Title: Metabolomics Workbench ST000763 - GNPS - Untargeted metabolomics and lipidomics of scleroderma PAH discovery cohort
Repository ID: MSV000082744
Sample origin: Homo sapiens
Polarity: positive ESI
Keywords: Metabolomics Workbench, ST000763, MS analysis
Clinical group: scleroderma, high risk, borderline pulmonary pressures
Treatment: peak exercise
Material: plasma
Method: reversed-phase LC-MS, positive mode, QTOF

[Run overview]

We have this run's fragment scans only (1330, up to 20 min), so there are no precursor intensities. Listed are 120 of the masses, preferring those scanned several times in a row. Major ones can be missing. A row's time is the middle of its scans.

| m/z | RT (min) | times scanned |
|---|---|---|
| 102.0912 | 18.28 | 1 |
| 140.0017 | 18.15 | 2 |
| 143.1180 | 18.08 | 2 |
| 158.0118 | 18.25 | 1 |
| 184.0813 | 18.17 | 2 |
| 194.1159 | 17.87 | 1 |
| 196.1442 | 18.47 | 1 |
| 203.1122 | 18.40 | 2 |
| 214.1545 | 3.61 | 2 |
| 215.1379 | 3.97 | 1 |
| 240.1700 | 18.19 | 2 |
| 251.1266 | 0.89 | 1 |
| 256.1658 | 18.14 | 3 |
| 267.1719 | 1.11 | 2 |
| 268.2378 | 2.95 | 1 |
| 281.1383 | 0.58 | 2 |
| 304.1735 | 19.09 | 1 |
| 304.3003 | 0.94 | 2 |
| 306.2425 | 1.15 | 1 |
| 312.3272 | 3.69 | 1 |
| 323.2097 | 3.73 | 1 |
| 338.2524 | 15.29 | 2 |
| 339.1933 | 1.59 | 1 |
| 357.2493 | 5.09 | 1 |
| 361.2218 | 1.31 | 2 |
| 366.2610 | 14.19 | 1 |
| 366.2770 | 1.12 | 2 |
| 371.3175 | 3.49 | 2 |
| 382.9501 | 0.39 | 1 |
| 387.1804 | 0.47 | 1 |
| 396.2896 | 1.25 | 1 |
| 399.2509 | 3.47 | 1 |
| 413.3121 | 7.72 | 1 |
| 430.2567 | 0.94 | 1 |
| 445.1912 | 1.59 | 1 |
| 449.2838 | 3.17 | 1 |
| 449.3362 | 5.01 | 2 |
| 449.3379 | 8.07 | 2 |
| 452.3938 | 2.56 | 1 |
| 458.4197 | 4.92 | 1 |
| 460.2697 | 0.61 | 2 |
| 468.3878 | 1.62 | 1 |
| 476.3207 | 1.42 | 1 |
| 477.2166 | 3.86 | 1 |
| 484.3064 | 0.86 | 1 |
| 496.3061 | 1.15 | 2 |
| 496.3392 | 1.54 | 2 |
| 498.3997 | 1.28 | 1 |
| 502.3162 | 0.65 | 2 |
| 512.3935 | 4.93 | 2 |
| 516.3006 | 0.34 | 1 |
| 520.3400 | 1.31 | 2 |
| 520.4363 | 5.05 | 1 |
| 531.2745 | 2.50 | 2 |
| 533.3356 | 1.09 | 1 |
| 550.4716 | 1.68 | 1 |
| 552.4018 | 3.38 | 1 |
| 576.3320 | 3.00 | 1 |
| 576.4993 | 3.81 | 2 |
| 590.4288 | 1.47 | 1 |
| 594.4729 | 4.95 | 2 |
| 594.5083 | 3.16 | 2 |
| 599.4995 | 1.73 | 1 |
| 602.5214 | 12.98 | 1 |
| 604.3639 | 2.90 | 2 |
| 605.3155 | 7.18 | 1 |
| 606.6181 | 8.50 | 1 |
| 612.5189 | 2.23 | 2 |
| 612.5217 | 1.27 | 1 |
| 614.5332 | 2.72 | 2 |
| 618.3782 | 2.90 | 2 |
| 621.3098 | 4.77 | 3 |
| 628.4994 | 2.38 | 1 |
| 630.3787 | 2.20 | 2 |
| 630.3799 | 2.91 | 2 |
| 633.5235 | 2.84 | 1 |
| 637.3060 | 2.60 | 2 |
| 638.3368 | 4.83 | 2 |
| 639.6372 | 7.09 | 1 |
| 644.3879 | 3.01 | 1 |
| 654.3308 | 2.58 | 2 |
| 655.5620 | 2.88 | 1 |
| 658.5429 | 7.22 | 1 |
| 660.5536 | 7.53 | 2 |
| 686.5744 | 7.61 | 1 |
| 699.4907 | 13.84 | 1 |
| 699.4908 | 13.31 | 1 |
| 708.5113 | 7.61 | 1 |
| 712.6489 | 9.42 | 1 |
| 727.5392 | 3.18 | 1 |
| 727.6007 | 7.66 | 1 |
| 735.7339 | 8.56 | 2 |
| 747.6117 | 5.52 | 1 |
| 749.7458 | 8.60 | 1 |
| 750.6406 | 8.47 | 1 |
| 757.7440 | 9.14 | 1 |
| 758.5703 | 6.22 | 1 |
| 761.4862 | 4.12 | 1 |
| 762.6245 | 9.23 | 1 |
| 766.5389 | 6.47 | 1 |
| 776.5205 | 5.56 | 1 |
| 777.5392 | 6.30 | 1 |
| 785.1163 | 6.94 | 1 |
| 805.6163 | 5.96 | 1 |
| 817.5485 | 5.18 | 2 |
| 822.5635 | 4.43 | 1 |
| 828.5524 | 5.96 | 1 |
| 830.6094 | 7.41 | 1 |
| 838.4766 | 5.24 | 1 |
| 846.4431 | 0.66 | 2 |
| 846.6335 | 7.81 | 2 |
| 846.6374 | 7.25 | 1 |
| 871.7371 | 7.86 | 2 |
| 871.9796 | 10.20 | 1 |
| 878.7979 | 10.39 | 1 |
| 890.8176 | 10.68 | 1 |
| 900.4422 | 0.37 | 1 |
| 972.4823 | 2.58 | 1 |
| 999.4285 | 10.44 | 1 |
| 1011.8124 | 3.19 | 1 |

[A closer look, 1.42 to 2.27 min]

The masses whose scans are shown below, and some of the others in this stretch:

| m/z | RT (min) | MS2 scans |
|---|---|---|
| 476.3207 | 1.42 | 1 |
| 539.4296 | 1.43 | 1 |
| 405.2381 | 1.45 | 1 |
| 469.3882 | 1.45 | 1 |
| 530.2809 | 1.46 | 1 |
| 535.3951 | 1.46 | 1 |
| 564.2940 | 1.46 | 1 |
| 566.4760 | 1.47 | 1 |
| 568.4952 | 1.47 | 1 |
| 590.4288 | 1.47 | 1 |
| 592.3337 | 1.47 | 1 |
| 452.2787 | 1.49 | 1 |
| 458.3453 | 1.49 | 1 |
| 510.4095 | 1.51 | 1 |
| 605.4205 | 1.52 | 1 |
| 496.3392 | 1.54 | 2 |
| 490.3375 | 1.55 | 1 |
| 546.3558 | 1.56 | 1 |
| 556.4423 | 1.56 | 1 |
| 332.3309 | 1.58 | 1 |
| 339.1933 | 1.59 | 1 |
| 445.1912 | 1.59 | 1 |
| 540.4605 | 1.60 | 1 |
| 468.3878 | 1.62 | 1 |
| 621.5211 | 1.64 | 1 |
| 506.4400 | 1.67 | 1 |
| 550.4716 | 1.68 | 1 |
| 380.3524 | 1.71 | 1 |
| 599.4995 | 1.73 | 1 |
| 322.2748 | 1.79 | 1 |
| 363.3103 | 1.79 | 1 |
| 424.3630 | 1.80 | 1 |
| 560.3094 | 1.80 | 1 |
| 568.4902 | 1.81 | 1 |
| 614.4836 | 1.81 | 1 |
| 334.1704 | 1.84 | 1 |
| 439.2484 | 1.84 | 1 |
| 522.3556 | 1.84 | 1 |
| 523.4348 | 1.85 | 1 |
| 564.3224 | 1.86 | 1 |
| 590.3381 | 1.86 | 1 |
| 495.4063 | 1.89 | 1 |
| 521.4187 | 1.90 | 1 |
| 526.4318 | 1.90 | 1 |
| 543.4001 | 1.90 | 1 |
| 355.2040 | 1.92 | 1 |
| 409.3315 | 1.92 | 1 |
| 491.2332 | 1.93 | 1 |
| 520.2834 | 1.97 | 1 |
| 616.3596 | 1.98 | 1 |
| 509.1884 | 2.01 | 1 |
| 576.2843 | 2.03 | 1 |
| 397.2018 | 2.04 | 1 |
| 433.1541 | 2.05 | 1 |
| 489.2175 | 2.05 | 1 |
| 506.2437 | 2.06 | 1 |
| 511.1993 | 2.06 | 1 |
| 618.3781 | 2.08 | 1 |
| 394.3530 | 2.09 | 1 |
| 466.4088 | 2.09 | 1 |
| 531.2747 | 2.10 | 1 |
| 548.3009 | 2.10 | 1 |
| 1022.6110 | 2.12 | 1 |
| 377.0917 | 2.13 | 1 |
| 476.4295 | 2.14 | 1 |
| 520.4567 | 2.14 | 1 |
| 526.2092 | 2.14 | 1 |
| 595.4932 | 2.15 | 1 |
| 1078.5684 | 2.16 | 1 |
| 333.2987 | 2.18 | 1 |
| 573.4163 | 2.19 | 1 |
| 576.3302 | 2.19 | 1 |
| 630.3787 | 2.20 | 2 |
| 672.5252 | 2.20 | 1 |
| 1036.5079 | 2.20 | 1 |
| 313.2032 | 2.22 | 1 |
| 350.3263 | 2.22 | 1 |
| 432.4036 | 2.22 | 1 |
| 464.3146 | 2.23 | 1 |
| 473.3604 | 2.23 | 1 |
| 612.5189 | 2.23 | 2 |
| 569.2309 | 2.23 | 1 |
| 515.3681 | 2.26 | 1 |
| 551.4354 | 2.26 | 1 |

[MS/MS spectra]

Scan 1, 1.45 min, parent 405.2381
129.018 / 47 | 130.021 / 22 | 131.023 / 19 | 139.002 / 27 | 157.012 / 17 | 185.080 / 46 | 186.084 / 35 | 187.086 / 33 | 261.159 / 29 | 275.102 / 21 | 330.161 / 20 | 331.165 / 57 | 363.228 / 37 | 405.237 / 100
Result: Mass differences fit C2H2O to 363.228. Formula: undetermined. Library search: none.

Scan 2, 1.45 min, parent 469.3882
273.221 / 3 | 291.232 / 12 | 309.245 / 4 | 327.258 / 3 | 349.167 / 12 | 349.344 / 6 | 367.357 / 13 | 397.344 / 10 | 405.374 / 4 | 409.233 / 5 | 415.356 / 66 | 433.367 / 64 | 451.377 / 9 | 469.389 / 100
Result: Tentative composition C28H53O5+. A better scan would help confirm this.

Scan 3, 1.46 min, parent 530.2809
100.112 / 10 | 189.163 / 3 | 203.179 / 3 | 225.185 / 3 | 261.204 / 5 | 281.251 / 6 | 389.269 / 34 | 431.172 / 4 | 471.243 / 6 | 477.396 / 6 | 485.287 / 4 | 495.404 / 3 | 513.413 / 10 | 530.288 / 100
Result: Low-mass fragments fit 100.112 C6H14N+. Formula: undetermined. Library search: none.

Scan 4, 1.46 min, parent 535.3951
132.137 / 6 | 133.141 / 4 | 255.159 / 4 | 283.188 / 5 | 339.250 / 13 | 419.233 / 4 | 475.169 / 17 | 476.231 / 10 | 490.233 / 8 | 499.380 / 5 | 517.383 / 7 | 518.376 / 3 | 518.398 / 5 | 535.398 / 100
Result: Formula: undetermined. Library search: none.

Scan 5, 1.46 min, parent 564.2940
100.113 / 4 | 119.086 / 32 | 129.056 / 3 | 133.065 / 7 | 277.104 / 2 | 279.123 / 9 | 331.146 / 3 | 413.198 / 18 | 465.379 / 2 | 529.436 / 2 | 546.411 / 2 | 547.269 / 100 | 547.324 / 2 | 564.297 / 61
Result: Tentative composition C33H42NO7+. (p = 0.57).
Peak assignments: 564.297: C33H42NO7+ (precursor); 547.269: C33H39O7+ loss of NH3; 413.198: C24H29O6+; 279.123: C15H19O5+; 133.065: C9H9O+; 119.086: C9H11+

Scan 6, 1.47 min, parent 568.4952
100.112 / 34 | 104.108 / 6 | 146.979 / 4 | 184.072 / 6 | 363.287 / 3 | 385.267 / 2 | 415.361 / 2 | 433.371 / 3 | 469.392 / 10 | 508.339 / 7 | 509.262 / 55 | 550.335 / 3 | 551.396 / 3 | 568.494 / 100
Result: Low-mass fragments fit 104.108 C5H14NO+, 100.112 C6H14N+. Formula: undetermined. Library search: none.

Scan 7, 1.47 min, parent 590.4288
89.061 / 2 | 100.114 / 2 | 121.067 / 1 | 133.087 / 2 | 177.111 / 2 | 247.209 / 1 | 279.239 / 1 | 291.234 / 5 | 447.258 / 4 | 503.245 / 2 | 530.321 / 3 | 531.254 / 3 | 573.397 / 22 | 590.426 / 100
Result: Tentative composition C31H60NO9+. A better scan would help confirm this.

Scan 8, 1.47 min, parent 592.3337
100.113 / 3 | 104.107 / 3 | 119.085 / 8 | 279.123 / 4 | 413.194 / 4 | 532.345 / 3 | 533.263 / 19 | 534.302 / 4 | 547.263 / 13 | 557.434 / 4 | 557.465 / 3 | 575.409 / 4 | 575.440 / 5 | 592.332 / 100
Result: Mass differences fit C3H9N to 533.263. Low-mass fragments fit 104.107 C5H14NO+, 100.113 C6H14N+. Formula: undetermined. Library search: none.

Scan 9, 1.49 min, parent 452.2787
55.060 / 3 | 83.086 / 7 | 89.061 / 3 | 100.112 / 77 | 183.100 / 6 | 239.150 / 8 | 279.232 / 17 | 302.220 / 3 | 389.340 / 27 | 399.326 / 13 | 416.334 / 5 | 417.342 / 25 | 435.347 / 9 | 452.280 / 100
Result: Low-mass fragments fit 100.112 C6H14N+, 83.086 C6H11+. Formula: undetermined. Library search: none.

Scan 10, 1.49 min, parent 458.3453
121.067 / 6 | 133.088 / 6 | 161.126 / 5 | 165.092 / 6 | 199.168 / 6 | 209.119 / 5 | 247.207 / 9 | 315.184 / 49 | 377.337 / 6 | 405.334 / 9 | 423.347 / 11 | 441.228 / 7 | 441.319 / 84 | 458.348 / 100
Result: Tentative composition C25H48NO6+. A better scan would help confirm this.

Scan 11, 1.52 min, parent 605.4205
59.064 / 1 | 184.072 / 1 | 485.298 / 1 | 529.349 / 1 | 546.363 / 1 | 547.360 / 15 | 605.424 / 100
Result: Tentative composition C30H62NaO10+. Another ion of the same compound would help confirm this.

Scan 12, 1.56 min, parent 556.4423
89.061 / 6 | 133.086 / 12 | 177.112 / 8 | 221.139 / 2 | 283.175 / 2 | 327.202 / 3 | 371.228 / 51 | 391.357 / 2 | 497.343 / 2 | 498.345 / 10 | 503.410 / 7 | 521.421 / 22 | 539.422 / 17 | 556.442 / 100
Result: Tentatively Octaethylene glycol monododecyl ether, CCCCCCCCCCCCOCCOCCOCCOCCOCCOCCOCCOCCO or a related isomer (C28H58O9, [M+NH4]+). (p = 0.60). Likely class: Organooxygen compounds.
Peak assignments: 556.442: C28H62NO9+ (precursor); 391.357: C26H47O2+; 371.228: C16H35O9+; 327.202: C14H31O8+; 221.139: C10H21O5+; 177.112: C8H17O4+; 133.086: C6H13O3+

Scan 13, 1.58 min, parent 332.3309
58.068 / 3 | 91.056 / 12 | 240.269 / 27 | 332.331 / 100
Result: Likely Benzyl-dimethyl-tetradecylammonium, CCCCCCCCCCCCCC[N+](C)(C)Cc1ccccc1 or a close isomer (C23H42N, [M]+). (p = 0.87). Likely class: Benzene and substituted derivatives. A better scan would help confirm this.
Peak assignments: 332.331: C23H42N+ (precursor); 240.269: C16H34N+ loss of C7H8

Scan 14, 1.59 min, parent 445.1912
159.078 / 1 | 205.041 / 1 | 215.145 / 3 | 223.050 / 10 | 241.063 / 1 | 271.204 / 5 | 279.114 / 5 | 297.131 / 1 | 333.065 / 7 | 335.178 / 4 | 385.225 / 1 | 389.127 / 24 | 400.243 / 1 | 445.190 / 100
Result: Ranked ion formulas (unconfirmed): C22H29N4O4S+ 0.51. The first would be C22H28N4O4S as [M+H]+. Under C22H29N4O4S+: assigned ions: 389.127 C18H21N4O4S+, 385.225 C21H29N4O3+, 333.065 C14H13N4O4S+, 297.131 C19H21OS+, 241.063 C10H13N2O3S+, 215.145 C15H19O+, 159.078 C6H11N2O3+. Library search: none.

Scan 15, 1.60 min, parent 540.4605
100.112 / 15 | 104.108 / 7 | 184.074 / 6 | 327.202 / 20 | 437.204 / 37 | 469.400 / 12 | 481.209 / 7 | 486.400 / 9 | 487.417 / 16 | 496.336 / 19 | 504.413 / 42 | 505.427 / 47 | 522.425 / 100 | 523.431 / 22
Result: Low-mass fragments fit 104.108 C5H14NO+, 100.112 C6H14N+. Formula: undetermined. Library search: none.

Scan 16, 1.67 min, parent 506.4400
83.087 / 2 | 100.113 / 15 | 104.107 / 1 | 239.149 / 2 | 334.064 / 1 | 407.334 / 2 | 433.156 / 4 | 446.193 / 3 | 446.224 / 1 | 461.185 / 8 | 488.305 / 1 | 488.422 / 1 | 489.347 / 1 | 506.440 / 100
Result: Low-mass fragments fit 104.107 C5H14NO+, 100.113 C6H14N+. Formula: undetermined. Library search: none.

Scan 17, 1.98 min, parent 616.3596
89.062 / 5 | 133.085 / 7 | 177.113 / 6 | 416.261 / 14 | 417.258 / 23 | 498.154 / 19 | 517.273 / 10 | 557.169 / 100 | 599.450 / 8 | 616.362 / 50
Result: Tentative composition C29H56NNaO9P+. Another ion of the same compound would help confirm this.

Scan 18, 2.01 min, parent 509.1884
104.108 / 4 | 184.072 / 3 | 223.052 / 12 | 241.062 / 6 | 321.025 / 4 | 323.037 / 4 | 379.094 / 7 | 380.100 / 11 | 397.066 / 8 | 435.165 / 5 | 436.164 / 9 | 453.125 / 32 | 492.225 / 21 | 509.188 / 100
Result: Mass differences fit C4H8 to 453.125. Low-mass fragments fit 104.108 C5H14NO+. Formula: undetermined. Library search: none.

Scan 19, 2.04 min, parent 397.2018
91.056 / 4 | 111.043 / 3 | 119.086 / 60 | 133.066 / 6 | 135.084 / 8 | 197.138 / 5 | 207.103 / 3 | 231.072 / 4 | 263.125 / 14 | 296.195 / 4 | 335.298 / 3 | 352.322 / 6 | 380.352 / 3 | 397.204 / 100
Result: Composition C24H29O5+; not identified further. A better scan would help confirm this. (p = 0.94).
Ranked candidates for C24H30O6 [M+H-H2O]+: Dimethyldibenzylidene sorbitol, Cc1ccc(C2OC3COC(c4ccc(C)c(C)c4)OC3C(C(O)CO)O2)cc1C (17%); Cc1ccc(C)c(C2OC3COC(c4cc(C)ccc4C)OC3C(C(O)CO)O2)c1 (6%); something else (77%)
Peak assignments: 397.204: C24H29O5+ (precursor); 207.103: C12H15O3+; 133.066: C9H9O+; 119.086: C9H11+

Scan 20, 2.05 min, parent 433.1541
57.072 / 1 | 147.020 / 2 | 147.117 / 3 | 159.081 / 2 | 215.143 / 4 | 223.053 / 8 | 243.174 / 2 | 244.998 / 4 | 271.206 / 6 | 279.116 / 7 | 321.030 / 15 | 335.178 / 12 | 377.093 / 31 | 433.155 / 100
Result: Mass differences fit C4H8 to 377.093, H3PO4 to 335.178. Low-mass fragments fit 147.117 C11H15+. Ranked ion formulas (unconfirmed): C24H27NaO4P+ 0.12. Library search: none.

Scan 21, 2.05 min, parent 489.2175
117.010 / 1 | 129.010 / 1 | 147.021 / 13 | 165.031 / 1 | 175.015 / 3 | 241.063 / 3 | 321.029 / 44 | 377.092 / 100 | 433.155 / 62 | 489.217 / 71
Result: Tentative composition C23H39O7P2+. Another ion of the same compound would help confirm this. (p = 0.80).
Peak assignments: 489.217: C23H39O7P2+ (precursor); 433.155: C19H31O7P2+ loss of C4H8; 377.092: C15H23O7P2+; 321.029: C11H15O7P2+; 147.021: C5H8O3P+

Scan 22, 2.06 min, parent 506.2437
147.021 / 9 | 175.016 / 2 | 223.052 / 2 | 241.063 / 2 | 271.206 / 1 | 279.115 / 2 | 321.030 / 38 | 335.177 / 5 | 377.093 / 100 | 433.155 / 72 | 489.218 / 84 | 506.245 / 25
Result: Likely formula C23H38O7P2 ([M+NH4]+, ion C23H42NO7P2+). (p = 0.81).
Ranked candidates for C23H38O7P2 [M+NH4]+: CC(C)(C)c1cc(C(C)(C)C)c(OP2OCC3(CO2)COP(=O)(O)OC3)c(C(C)(C)C)c1 (in silico) (18%); something else (82%)
Peak assignments: 506.245: C23H42NO7P2+ (precursor); 489.218: C23H39O7P2+ loss of NH3; 433.155: C19H31O7P2+ loss of C4H11N; 377.093: C15H23O7P2+; 321.030: C11H15O7P2+; 147.021: C5H8O3P+

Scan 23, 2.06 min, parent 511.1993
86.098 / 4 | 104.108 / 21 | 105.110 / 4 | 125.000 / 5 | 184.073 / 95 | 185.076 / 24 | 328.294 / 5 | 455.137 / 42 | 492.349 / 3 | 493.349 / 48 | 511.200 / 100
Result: Elutes with scan 22, and together they fit one molecule, C23H38O7P2, as [M+NH4]+ there and [M+Na]+ here. Going by this scan only: Mass differences fit C4H8 to 455.137. Low-mass fragments fit 104.108 C5H14NO+. Formula: undetermined. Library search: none.

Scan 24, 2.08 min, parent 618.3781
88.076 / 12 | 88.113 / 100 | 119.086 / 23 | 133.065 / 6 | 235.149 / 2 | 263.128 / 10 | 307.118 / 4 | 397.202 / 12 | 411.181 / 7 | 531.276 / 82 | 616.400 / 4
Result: Low-mass fragments fit 119.086 C9H11+, 88.076 C4H10NO+. Formula: undetermined. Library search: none.

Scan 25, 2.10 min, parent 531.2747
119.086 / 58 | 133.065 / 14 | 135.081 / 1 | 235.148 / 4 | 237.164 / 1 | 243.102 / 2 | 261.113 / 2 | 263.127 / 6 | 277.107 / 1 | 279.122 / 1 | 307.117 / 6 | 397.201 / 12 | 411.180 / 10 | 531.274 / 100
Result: Tentative composition C33H39O6+. Another ion of the same compound would help confirm this. (p = 0.88).
Peak assignments: 531.274: C33H39O6+ (precursor); 411.180: C24H27O6+; 397.201: C24H29O5+; 307.117: C16H19O6+; 263.127: C15H19O4+; 243.102: C15H15O3+; 235.148: C18H19+; 133.065: C9H9O+; 119.086: C9H11+

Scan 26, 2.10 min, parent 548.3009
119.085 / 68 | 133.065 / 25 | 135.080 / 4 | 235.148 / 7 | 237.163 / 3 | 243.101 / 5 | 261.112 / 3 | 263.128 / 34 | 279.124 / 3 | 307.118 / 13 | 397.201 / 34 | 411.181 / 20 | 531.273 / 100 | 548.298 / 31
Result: Likely formula C33H38O6 ([M+NH4]+, ion C33H42NO6+). (p = 0.89).
Peak assignments: 548.298: C33H42NO6+ (precursor); 531.273: C33H39O6+ loss of NH3; 411.181: C24H27O6+; 397.201: C24H29O5+; 307.118: C16H19O6+; 263.128: C15H19O4+; 243.101: C15H15O3+; 235.148: C18H19+; 133.065: C9H9O+; 119.085: C9H11+

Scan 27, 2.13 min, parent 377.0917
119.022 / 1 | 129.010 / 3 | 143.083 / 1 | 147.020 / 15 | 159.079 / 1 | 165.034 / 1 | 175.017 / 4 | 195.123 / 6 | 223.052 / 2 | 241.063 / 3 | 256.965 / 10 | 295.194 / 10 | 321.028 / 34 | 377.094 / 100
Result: Likely iron adduct ion: FeC17H23NO5+. (p = 0.82)

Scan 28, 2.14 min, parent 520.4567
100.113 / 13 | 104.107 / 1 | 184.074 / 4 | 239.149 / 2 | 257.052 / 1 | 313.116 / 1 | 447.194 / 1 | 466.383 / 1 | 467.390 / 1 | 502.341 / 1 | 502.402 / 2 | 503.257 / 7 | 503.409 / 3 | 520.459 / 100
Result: Low-mass fragments fit 104.107 C5H14NO+, 100.113 C6H14N+. Formula: undetermined. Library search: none.

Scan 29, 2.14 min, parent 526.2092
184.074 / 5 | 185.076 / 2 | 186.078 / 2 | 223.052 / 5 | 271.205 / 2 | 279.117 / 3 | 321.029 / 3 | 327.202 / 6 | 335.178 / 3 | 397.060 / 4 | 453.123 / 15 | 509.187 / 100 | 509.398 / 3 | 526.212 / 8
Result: Formula: undetermined. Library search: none.

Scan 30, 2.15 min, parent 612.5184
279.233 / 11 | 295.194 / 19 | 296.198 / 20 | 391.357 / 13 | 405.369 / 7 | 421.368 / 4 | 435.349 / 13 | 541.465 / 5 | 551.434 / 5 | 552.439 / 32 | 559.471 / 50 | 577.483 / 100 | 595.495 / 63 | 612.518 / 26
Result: Likely formula C36H66O6 ([M+NH4]+, ion C36H70NO6+). (p = 0.84).
Peak assignments: 612.518: C36H70NO6+ (precursor); 595.495: C36H67O6+ loss of NH3; 577.483: C36H65O5+ loss of H2O + NH3; 559.471: C36H63O4+ loss of 2 H2O + NH3; 552.439: C33H60O6+•; 541.465: C36H61O3+; 391.357: C26H47O2+; 296.198: C17H28O4+•; 279.233: C18H31O2+

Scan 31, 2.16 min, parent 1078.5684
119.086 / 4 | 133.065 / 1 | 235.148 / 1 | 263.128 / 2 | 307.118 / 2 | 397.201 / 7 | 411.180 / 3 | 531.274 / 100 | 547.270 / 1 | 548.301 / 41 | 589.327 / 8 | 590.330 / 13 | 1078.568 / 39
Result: Comes out with scan 26, and together they fit one molecule, C33H38O6, as [M+NH4]+ there and [2M+NH4]+ here. So this ion is probably C66H80NO12+.

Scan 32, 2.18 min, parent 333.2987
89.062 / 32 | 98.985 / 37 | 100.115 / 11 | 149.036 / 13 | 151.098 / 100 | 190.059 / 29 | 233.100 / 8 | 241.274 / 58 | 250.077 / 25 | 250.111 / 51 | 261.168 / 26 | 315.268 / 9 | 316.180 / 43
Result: Composition C19H41O4+; not identified further. A better scan would help confirm this.

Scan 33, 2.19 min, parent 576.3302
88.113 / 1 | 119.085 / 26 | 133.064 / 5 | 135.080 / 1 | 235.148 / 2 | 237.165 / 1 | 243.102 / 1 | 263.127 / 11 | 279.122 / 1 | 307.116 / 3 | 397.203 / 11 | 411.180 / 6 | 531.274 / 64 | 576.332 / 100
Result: Mass differences fit C2H7N to 531.274. Low-mass fragments fit 119.085 C9H11+. Formula: undetermined. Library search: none.

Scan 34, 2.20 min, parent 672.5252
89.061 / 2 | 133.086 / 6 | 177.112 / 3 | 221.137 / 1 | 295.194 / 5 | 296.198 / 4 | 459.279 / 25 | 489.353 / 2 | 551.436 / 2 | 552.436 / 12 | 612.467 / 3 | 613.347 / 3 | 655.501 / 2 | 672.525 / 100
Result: Tentative composition C34H74NO11+. (p = 0.86).
Peak assignments: 672.525: C34H74NO11+ (precursor); 655.501: C34H71O11+ loss of NH3; 612.467: C31H66NO10+ loss of C3H8O; 459.279: C20H43O11+; 296.198: C17H28O4+•; 295.194: C20H25NO+•; 177.112: C8H17O4+; 133.086: C6H13O3+; 89.061: C4H9O2+

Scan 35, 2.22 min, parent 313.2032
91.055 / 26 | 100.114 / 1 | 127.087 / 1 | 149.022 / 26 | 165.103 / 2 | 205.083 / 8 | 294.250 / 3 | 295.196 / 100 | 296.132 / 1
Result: Low-mass fragments fit 91.055 C7H7+. Ranked ion formulas (unconfirmed): C16H30N2O2P+ 0.44. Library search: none.

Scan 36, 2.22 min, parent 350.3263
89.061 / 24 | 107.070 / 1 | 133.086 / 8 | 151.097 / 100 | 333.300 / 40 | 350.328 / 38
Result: Tentatively 2-[2-(2-tridecoxyethoxy)ethoxy]ethanol, CCCCCCCCCCCCCOCCOCCOCCO or a related isomer (C19H40O4, [M+NH4]+). (p = 0.51). Likely class: Organooxygen compounds.
Peak assignments: 350.328: C19H44NO4+ (precursor); 333.300: C19H41O4+ loss of NH3; 151.097: C6H15O4+

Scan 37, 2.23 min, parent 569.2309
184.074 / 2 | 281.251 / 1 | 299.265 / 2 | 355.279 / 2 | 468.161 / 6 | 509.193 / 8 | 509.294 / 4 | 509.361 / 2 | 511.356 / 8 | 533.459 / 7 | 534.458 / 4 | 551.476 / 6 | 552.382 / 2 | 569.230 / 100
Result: Tentative composition C33H38KO6+. Another ion of the same compound would help confirm this.

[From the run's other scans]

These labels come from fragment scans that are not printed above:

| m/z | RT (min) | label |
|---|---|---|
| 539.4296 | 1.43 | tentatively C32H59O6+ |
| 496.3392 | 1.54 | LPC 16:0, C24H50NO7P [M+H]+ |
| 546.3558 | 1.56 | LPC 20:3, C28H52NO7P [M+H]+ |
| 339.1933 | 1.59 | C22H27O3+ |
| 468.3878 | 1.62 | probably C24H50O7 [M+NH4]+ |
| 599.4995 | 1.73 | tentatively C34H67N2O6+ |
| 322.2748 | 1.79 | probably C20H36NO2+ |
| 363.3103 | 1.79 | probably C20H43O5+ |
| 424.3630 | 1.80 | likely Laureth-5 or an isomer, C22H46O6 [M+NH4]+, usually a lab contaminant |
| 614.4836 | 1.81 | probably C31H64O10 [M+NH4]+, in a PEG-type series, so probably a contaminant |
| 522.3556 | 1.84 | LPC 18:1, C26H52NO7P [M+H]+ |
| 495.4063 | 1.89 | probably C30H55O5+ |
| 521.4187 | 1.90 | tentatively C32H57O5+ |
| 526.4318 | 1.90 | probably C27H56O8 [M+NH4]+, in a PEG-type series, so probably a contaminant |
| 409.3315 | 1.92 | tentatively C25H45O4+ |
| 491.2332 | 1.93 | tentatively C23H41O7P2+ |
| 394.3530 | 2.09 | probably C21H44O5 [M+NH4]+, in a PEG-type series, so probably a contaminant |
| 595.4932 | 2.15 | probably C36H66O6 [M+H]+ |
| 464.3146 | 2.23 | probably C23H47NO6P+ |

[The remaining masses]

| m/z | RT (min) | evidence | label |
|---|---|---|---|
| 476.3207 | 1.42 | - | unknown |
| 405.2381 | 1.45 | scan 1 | unknown |
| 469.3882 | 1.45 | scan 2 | tentatively C28H53O5+ |
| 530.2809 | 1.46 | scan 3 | unknown |
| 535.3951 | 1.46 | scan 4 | unknown |
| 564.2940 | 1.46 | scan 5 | tentatively C33H42NO7+ |
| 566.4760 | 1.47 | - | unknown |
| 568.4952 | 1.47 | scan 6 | unknown |
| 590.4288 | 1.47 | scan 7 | tentatively C31H60NO9+ |
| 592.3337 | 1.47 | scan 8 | unknown |
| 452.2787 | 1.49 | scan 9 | unknown |
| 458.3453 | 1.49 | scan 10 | tentatively C25H48NO6+ |
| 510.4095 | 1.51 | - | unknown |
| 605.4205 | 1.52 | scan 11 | tentatively C30H62NaO10+ |
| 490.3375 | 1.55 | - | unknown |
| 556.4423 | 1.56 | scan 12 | tentatively Octaethylene glycol monododecyl ether or an isomer, C28H58O9 [M+NH4]+, usually a lab contaminant |
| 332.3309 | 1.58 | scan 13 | likely Benzyl-dimethyl-tetradecylammonium or an isomer, C23H42N [M]+, usually a lab contaminant |
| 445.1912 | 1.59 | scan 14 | unknown |
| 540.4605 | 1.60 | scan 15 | unknown |
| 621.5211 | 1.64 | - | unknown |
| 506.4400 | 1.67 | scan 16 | unknown |
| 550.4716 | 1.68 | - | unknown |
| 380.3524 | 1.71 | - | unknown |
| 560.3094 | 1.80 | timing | probably [M+K]+ of the molecule that gives 522.3556 (LPC 18:1) |
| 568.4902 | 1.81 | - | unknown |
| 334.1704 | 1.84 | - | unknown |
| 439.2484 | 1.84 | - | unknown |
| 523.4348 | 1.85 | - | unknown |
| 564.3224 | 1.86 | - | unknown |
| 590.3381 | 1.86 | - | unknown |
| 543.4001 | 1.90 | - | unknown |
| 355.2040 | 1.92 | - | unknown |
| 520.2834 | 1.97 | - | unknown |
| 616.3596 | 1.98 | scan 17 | tentatively C29H56NNaO9P+ |
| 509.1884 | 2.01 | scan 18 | unknown |
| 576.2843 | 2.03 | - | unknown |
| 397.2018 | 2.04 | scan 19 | probably C24H29O5+ |
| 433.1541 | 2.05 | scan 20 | unknown |
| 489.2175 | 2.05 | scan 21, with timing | probably [M+H]+ of the molecule that gives 506.2437 (C23H38O7P2) |
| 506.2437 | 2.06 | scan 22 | probably C23H38O7P2 [M+NH4]+ |
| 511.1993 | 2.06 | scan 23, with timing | probably [M+Na]+ of the molecule that gives 506.2437 (C23H38O7P2) |
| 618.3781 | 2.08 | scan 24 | unknown |
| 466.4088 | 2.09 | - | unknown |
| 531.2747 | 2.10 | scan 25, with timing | probably [M+H]+ of the molecule that gives 548.3009 (C33H38O6) |
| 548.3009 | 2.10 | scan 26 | probably C33H38O6 [M+NH4]+ |
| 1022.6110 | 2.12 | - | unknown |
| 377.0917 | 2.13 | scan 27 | probably an iron adduct ion |
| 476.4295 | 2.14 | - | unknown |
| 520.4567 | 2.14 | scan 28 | unknown |
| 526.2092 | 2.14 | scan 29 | unknown |
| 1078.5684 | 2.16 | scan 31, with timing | probably [2M+NH4]+ of the molecule that gives 548.3009 (C33H38O6) |
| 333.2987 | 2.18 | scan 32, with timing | probably [M+H]+ of the molecule that gives 350.3263 (tentatively 2-[2-(2-tridecoxyethoxy)ethoxy]ethanol or an isomer), usually a lab contaminant |
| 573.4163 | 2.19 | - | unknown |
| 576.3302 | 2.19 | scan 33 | unknown |
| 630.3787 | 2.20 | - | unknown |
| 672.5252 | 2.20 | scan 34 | tentatively C34H74NO11+, in a PEG-type series, so probably a contaminant |
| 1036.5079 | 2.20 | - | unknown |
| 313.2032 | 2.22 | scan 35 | unknown |
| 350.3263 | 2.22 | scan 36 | tentatively 2-[2-(2-tridecoxyethoxy)ethoxy]ethanol or an isomer, C19H40O4 [M+NH4]+, usually a lab contaminant |
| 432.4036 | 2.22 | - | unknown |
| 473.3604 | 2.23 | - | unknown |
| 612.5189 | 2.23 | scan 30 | probably C36H66O6 [M+NH4]+ |
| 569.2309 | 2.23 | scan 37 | tentatively C33H38KO6+ |
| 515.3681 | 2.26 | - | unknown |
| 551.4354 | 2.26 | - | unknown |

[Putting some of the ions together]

- At 1.84 min, 2 masses probably come from one molecule, LPC 18:1 (C26H52NO7P): 522.3556 [M+H]+ and 560.3094 [M+K]+.
- At 2.06 min, 3 masses probably come from one molecule, C23H38O7P2: 506.2437 [M+NH4]+, 489.2175 [M+H]+ and 511.1993 [M+Na]+.
- At 2.10 min, 3 masses probably come from one molecule, C33H38O6: 548.3009 [M+NH4]+, 531.2747 [M+H]+ and 1078.5684 [2M+NH4]+.
- At 2.22 min, 2 masses probably come from one molecule, tentatively 2-[2-(2-tridecoxyethoxy)ethoxy]ethanol or an isomer (C19H40O4), usually a lab contaminant: 350.3263 [M+NH4]+ and 333.2987 [M+H]+.